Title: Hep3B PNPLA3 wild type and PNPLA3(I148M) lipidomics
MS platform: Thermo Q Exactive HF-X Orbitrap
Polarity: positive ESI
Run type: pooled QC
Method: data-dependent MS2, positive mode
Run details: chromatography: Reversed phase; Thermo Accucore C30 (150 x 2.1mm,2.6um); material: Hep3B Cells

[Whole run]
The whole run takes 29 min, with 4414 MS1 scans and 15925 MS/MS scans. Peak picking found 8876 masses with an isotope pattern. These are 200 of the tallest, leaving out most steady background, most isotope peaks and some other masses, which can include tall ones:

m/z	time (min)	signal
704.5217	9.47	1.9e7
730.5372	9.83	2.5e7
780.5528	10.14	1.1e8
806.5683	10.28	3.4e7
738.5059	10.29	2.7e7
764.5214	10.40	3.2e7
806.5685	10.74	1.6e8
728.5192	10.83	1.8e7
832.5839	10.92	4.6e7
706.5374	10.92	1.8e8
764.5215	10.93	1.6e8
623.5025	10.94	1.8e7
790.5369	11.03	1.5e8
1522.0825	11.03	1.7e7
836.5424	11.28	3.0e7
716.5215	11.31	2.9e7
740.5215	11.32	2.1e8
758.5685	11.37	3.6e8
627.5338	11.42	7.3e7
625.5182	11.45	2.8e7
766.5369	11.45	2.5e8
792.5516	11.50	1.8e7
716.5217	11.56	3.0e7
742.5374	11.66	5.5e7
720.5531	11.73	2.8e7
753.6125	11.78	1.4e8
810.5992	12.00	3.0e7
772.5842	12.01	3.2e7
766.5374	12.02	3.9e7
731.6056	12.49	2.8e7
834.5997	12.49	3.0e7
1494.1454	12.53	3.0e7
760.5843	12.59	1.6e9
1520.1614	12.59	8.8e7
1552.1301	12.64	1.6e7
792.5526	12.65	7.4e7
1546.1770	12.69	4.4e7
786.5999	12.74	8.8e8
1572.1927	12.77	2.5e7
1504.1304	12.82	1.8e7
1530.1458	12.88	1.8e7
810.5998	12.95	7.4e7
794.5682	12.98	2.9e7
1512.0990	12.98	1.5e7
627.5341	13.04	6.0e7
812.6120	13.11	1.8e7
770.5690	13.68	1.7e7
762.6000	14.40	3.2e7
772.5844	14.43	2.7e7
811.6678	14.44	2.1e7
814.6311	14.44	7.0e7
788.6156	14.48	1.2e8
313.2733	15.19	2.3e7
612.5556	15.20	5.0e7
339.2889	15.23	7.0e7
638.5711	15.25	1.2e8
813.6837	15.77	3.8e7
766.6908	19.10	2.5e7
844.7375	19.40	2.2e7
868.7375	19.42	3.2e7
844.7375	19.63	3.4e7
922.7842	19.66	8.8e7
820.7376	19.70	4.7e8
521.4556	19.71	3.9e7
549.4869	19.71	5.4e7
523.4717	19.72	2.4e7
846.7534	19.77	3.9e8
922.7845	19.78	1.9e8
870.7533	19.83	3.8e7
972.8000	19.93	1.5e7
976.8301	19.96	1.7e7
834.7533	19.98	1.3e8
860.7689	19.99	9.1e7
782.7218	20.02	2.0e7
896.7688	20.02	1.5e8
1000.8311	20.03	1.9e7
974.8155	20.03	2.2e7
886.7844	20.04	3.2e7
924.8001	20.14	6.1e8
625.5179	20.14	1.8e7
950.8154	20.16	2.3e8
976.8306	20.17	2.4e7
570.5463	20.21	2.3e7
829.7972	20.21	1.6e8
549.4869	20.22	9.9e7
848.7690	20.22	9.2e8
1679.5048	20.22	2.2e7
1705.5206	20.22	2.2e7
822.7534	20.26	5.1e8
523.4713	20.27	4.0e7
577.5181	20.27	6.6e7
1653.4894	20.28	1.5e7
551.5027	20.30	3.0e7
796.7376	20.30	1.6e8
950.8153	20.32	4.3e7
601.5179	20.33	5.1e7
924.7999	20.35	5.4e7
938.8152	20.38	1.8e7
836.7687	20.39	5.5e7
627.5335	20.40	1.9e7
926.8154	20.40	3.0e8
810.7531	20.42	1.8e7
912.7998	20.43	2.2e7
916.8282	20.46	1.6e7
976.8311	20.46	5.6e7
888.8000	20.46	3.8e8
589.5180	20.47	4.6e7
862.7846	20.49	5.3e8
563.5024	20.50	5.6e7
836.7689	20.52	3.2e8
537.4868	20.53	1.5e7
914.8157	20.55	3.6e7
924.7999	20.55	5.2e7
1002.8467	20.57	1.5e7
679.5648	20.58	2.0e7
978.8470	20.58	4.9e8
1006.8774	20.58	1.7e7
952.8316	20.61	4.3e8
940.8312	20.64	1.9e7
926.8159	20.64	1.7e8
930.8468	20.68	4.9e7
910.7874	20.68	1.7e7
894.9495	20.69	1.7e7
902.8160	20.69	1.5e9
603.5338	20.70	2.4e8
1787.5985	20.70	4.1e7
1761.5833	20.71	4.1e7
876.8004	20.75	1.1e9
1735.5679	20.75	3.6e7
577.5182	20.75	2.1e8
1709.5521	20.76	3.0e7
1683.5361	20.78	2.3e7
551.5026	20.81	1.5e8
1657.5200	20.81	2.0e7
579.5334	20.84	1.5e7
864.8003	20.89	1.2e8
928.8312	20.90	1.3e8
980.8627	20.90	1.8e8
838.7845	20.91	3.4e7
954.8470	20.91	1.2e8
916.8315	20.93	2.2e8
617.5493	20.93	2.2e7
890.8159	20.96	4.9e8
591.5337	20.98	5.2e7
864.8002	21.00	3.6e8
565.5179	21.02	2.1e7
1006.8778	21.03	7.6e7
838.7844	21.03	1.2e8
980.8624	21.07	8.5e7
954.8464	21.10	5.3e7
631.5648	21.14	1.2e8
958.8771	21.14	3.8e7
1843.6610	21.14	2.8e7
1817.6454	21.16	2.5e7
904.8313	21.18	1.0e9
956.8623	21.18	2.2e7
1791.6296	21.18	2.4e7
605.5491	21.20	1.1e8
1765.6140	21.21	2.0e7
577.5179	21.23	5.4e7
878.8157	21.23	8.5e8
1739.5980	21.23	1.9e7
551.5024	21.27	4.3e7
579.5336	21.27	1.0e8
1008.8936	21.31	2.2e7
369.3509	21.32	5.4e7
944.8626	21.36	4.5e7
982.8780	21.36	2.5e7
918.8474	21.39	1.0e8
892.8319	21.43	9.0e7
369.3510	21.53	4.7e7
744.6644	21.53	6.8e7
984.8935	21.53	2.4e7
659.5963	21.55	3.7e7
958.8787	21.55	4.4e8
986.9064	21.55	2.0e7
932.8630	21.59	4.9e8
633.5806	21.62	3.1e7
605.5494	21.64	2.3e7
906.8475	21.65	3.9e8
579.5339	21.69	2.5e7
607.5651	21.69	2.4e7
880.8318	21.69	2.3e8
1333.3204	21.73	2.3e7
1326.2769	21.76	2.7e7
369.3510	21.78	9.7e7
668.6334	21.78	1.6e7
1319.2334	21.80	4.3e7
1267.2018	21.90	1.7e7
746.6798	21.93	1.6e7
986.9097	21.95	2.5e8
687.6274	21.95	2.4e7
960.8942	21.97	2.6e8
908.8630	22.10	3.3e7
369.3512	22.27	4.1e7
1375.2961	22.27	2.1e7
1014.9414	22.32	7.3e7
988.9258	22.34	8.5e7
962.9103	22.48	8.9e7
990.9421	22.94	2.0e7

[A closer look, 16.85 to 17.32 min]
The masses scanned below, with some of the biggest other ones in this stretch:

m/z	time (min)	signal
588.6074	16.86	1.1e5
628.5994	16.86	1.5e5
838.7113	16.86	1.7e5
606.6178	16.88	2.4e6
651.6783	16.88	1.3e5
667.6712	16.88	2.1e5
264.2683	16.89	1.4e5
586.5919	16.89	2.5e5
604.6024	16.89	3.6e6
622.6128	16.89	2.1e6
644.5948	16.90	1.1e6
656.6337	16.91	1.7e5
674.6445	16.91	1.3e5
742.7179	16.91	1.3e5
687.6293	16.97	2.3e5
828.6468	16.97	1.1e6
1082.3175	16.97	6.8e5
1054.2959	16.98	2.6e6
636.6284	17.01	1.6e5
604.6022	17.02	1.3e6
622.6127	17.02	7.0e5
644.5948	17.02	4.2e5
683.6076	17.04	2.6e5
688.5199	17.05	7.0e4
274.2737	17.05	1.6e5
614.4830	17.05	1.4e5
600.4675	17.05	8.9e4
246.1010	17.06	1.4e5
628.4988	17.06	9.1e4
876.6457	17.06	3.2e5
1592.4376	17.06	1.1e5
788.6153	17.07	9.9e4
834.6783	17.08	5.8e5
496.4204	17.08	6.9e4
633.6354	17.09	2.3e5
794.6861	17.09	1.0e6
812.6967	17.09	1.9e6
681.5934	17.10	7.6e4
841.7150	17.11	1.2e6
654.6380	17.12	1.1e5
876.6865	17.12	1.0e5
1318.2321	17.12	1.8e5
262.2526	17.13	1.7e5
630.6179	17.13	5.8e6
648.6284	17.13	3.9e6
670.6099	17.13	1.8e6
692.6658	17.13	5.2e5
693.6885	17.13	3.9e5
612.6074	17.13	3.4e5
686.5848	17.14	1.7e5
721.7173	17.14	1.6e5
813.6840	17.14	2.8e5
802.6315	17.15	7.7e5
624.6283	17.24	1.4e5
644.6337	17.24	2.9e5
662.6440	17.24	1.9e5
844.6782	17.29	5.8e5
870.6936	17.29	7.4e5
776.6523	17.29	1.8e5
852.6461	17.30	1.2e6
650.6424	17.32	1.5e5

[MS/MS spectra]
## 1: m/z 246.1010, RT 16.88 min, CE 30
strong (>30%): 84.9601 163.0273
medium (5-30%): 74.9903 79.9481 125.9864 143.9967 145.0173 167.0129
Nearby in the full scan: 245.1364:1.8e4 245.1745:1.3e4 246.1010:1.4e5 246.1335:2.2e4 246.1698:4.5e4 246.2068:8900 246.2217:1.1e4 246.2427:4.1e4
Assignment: Likely calcium adduct ion: CaC9H20NO4+.

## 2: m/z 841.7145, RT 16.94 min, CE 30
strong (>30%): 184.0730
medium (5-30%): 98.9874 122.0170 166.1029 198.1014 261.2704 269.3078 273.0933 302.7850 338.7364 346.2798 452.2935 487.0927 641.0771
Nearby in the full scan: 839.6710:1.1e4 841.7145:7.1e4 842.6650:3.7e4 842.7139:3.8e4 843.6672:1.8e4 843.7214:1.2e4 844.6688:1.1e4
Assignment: Lipid: SM 44:2;O2 (C49H97N2O6P, [M+H]+). Sum composition; the individual chains are not resolved.
Fragment ions: 184.0730: C5H15NO4P+ | 452.2935: C25H43NO4P+

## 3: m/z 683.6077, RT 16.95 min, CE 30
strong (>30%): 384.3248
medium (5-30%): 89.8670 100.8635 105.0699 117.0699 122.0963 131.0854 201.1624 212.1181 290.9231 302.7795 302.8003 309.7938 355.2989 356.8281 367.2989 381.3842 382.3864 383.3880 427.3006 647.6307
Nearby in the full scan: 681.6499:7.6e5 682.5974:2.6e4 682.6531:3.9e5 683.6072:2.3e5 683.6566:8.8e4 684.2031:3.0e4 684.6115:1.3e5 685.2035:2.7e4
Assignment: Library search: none. No formula scored well.

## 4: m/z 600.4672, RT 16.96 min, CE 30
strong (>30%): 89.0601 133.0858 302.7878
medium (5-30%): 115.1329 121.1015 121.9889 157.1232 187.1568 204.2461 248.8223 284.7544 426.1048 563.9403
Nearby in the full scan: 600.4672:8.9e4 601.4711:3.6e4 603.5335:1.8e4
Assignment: The ion is C30H66NO10+. Much of the strong signal is not assigned to this ion.

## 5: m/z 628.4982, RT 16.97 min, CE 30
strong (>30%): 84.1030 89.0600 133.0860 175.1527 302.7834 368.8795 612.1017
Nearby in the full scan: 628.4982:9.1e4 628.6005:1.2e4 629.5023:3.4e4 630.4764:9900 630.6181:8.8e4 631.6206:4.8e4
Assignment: Ion formula probably C32H70NO10+. Much of the strong signal is not assigned to this ion.

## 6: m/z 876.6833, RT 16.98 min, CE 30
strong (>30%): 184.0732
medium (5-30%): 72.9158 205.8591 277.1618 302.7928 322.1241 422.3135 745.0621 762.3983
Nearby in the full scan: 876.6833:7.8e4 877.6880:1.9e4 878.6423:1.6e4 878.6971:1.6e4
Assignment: Level 3: PC O-44:6 | C52H94NO7P | [M+H]+. Sum composition; the individual chains are not resolved.
Fragment ions: 184.0732: C5H15NO4P+

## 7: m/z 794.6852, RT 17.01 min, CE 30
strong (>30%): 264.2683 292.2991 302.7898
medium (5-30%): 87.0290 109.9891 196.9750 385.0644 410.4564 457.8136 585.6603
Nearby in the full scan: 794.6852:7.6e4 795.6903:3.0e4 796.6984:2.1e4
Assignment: Ion formula probably C48H92NO7+.

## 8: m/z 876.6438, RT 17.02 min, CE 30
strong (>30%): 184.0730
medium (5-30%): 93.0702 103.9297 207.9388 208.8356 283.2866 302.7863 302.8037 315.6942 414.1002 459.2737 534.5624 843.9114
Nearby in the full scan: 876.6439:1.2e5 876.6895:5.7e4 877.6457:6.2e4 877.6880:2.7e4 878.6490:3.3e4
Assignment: Level 4: C51H91NO8P+.
Fragment ions: 93.0702: C7H9+ | 184.0730: C5H15NO4P+ | 534.5624: C36H72NO+

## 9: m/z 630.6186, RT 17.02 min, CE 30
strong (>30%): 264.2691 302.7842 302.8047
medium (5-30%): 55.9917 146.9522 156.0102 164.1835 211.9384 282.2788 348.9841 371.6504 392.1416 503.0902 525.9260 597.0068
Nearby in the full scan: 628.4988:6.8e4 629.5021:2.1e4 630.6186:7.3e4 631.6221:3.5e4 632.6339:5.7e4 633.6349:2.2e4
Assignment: Formula only (level 4): ion C42H80NO2+; adduct uncertain.
Fragment ions: 264.2691: C18H34N+ | 282.2788: C18H36NO+

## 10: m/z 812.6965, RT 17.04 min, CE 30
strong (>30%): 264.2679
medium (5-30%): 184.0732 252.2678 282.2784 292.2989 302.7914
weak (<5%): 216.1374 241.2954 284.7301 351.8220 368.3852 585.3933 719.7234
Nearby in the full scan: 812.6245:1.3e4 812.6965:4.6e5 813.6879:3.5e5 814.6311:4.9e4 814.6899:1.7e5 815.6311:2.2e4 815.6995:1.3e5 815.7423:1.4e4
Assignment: HexCer 18:1;O2/24:0, C48H93NO8, [M+H]+; hexosylceramide by its class-specific fragments. Double-bond positions are not determined.

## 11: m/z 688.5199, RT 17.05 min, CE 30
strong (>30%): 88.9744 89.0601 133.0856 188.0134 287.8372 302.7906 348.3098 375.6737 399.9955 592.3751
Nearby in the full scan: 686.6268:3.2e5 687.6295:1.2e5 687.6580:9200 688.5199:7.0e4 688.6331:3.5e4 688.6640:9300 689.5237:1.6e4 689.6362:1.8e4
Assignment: Ion formula probably C34H74NO12+. Much of the strong signal is not assigned to this ion.

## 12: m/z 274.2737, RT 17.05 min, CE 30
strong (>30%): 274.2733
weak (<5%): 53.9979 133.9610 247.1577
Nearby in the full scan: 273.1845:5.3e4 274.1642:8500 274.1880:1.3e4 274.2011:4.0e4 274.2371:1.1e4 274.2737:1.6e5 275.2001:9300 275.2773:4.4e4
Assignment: Ion formula probably C16H36NO2+. A better scan would help confirm this.

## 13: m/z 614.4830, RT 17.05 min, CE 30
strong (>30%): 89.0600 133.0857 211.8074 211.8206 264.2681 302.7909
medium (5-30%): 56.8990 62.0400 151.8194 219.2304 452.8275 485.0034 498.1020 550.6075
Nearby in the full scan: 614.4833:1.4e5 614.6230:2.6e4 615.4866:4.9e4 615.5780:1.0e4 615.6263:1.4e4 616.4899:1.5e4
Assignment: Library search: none. No formula scored well.

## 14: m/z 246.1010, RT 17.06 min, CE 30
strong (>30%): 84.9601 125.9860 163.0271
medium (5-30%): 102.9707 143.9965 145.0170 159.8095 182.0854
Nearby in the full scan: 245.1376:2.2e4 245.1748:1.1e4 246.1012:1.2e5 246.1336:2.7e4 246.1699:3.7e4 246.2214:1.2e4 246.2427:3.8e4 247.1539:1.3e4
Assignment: Likely calcium adduct ion: CaC9H20NO4+.

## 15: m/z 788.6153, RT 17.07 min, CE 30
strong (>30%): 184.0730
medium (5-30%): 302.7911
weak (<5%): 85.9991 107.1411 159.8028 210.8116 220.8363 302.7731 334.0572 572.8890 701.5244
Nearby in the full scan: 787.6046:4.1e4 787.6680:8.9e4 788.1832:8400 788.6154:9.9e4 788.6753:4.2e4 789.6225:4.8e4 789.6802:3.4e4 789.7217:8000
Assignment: phosphatidylcholine; PC 36:1; C44H86NO8P; [M+H]+.
Fragment ions: 184.0730: C5H15NO4P+

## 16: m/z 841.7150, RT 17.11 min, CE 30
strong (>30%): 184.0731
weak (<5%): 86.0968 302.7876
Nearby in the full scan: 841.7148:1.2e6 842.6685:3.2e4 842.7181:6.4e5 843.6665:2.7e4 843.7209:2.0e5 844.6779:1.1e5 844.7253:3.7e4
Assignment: Level 3: SM 44:2;O2 | C49H97N2O6P | [M+H]+. Only the total of carbons and double bonds is known.
Fragment ions: 184.0731: C5H15NO4P+

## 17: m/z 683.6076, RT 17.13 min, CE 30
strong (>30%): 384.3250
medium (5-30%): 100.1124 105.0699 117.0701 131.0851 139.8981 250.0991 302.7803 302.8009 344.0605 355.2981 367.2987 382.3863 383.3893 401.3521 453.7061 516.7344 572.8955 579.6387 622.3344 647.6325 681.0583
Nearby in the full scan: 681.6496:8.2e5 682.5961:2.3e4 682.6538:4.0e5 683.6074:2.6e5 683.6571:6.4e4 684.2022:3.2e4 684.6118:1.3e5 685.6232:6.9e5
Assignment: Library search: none. No formula scored well. Precursor loses HCl to 647.6325.

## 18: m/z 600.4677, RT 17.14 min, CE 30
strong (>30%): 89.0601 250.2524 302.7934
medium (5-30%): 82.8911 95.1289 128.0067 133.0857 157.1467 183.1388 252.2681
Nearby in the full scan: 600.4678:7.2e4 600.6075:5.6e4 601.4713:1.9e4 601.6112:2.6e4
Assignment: Ion formula probably C30H66NO10+.

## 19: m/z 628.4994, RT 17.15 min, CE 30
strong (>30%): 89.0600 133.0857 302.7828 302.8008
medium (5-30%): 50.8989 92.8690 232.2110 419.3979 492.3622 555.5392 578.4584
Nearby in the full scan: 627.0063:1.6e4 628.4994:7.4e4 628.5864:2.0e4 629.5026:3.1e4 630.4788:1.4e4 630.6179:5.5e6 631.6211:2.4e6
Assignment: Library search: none. No formula scored well.

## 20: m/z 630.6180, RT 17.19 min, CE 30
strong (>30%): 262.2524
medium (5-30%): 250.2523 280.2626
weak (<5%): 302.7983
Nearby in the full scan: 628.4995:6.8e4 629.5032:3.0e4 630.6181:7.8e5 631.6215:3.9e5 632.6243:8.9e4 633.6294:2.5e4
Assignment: Ion formula probably C42H80NO2+. Another ion of the same compound would help confirm this.

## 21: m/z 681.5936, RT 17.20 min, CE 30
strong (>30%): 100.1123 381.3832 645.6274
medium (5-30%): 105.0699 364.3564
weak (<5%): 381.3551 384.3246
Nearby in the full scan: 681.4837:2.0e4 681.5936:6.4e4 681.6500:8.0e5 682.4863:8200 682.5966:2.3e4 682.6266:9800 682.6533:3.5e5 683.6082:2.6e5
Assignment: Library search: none. No formula scored well. The spectrum may be mixed.

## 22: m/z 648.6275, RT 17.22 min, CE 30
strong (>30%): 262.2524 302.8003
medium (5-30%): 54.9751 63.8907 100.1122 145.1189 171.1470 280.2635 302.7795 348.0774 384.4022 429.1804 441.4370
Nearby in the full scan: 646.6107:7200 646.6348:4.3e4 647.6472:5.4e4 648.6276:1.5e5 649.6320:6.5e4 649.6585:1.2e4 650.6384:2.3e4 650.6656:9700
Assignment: Ion formula probably C42H82NO3+. Much of the strong signal is not assigned to this ion.

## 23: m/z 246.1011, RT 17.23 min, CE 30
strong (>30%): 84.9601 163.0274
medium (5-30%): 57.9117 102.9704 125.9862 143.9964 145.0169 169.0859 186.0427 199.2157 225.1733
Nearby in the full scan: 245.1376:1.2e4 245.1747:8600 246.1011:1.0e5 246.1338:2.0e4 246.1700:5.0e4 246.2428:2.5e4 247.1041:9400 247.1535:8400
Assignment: Likely calcium adduct ion: CaC9H20NO4+. The spectrum may be mixed.

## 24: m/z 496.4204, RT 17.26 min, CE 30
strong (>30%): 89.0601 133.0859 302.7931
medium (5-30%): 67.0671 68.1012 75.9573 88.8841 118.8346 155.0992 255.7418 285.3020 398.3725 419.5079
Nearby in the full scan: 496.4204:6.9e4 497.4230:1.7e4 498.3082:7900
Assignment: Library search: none. No formula scored well.

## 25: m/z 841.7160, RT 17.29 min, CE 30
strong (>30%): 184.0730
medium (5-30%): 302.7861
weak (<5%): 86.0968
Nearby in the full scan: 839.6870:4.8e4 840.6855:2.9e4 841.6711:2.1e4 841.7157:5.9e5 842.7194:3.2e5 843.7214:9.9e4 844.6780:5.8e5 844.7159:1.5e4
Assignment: [M+H]+ of SM 44:2;O2, C49H97N2O6P (rule-based lipid annotation).
Fragment ions: 86.0968: C5H12N+ | 184.0730: C5H15NO4P+

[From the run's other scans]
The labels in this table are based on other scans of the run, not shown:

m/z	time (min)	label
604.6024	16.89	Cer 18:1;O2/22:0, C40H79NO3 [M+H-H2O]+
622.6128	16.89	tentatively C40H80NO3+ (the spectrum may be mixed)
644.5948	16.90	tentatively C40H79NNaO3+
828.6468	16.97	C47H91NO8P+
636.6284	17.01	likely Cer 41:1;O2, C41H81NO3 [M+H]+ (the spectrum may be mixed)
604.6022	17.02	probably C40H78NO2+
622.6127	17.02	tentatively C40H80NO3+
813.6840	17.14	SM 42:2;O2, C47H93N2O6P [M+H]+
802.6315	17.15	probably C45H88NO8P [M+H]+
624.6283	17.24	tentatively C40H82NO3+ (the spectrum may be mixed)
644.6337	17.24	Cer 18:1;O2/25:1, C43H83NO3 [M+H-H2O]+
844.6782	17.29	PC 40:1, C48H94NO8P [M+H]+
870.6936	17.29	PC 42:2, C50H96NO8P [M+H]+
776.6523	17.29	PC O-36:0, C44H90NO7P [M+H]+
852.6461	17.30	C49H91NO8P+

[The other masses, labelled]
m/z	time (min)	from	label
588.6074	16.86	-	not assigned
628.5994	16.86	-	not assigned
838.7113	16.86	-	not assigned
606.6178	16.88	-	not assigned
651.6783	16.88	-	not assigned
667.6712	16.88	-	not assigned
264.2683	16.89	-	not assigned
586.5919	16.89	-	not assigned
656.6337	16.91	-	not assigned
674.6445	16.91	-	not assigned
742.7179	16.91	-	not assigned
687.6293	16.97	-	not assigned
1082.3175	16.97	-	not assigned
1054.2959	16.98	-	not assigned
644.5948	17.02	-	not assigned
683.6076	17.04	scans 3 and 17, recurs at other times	not assigned (perhaps background, or a peak's tail)
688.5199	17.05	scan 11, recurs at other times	tentatively C34H74NO12+ (the spectrum may be mixed) (perhaps background, or a peak's tail)
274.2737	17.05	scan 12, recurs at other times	tentatively C16H36NO2+ (perhaps background, or a peak's tail)
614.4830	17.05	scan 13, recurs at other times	not assigned (perhaps background, or a peak's tail)
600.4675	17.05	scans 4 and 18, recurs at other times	probably C30H66NO10+ (the spectrum may be mixed) (perhaps background, or a peak's tail)
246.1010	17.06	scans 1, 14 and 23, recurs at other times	probably a calcium adduct ion (perhaps background, or a peak's tail)
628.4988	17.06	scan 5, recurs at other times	tentatively C32H70NO10+ (the spectrum may be mixed) (perhaps background, or a peak's tail)
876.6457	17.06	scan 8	C51H91NO8P+
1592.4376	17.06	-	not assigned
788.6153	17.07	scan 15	PC 36:1, C44H86NO8P [M+H]+
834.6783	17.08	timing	probably [M+Na]+ of the molecule that gives 812.6967 (HexCer 18:1;O2/24:0)
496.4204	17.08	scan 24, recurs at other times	not assigned (perhaps background, or a peak's tail)
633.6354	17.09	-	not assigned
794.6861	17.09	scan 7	tentatively C48H92NO7+
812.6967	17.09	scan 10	HexCer 18:1;O2/24:0, C48H93NO8 [M+H]+
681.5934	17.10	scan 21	not assigned
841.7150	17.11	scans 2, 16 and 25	SM 44:2;O2, C49H97N2O6P [M+H]+
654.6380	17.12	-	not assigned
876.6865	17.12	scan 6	PC O-44:6, C52H94NO7P [M+H]+
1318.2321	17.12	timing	probably [2M+Na]+ of the molecule that gives 648.6284 (tentatively C42H81NO3)
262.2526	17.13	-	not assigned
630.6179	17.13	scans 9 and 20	C42H80NO2+
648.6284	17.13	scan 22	tentatively C42H82NO3+ (the spectrum may be mixed), which with 670.6099, 686.5848 and 1318.2321 fits [M+H]+ of C42H81NO3
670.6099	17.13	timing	probably [M+Na]+ of the molecule that gives 648.6284 (tentatively C42H81NO3)
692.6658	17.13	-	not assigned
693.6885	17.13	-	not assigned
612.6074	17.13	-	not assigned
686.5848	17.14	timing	probably [M+K]+ of the molecule that gives 648.6284 (tentatively C42H81NO3)
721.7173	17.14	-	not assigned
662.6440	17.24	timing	probably [M+H]+ of the molecule that gives 644.6337 (Cer 18:1;O2/25:1)
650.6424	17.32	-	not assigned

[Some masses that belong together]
- At 17.09 min, 2 masses probably come from one molecule, HexCer 18:1;O2/24:0 (C48H93NO8): 812.6967 [M+H]+ and 834.6783 [M+Na]+.
- At 17.13 min, 4 masses probably come from one molecule, C42H81NO3: 648.6284 [M+H]+, 670.6099 [M+Na]+, 686.5848 [M+K]+ and 1318.2321 [2M+Na]+.
- At 17.24 min, 2 masses probably come from one molecule, Cer 18:1;O2/25:1 (C43H83NO3): 644.6337 [M+H-H2O]+ and 662.6440 [M+H]+.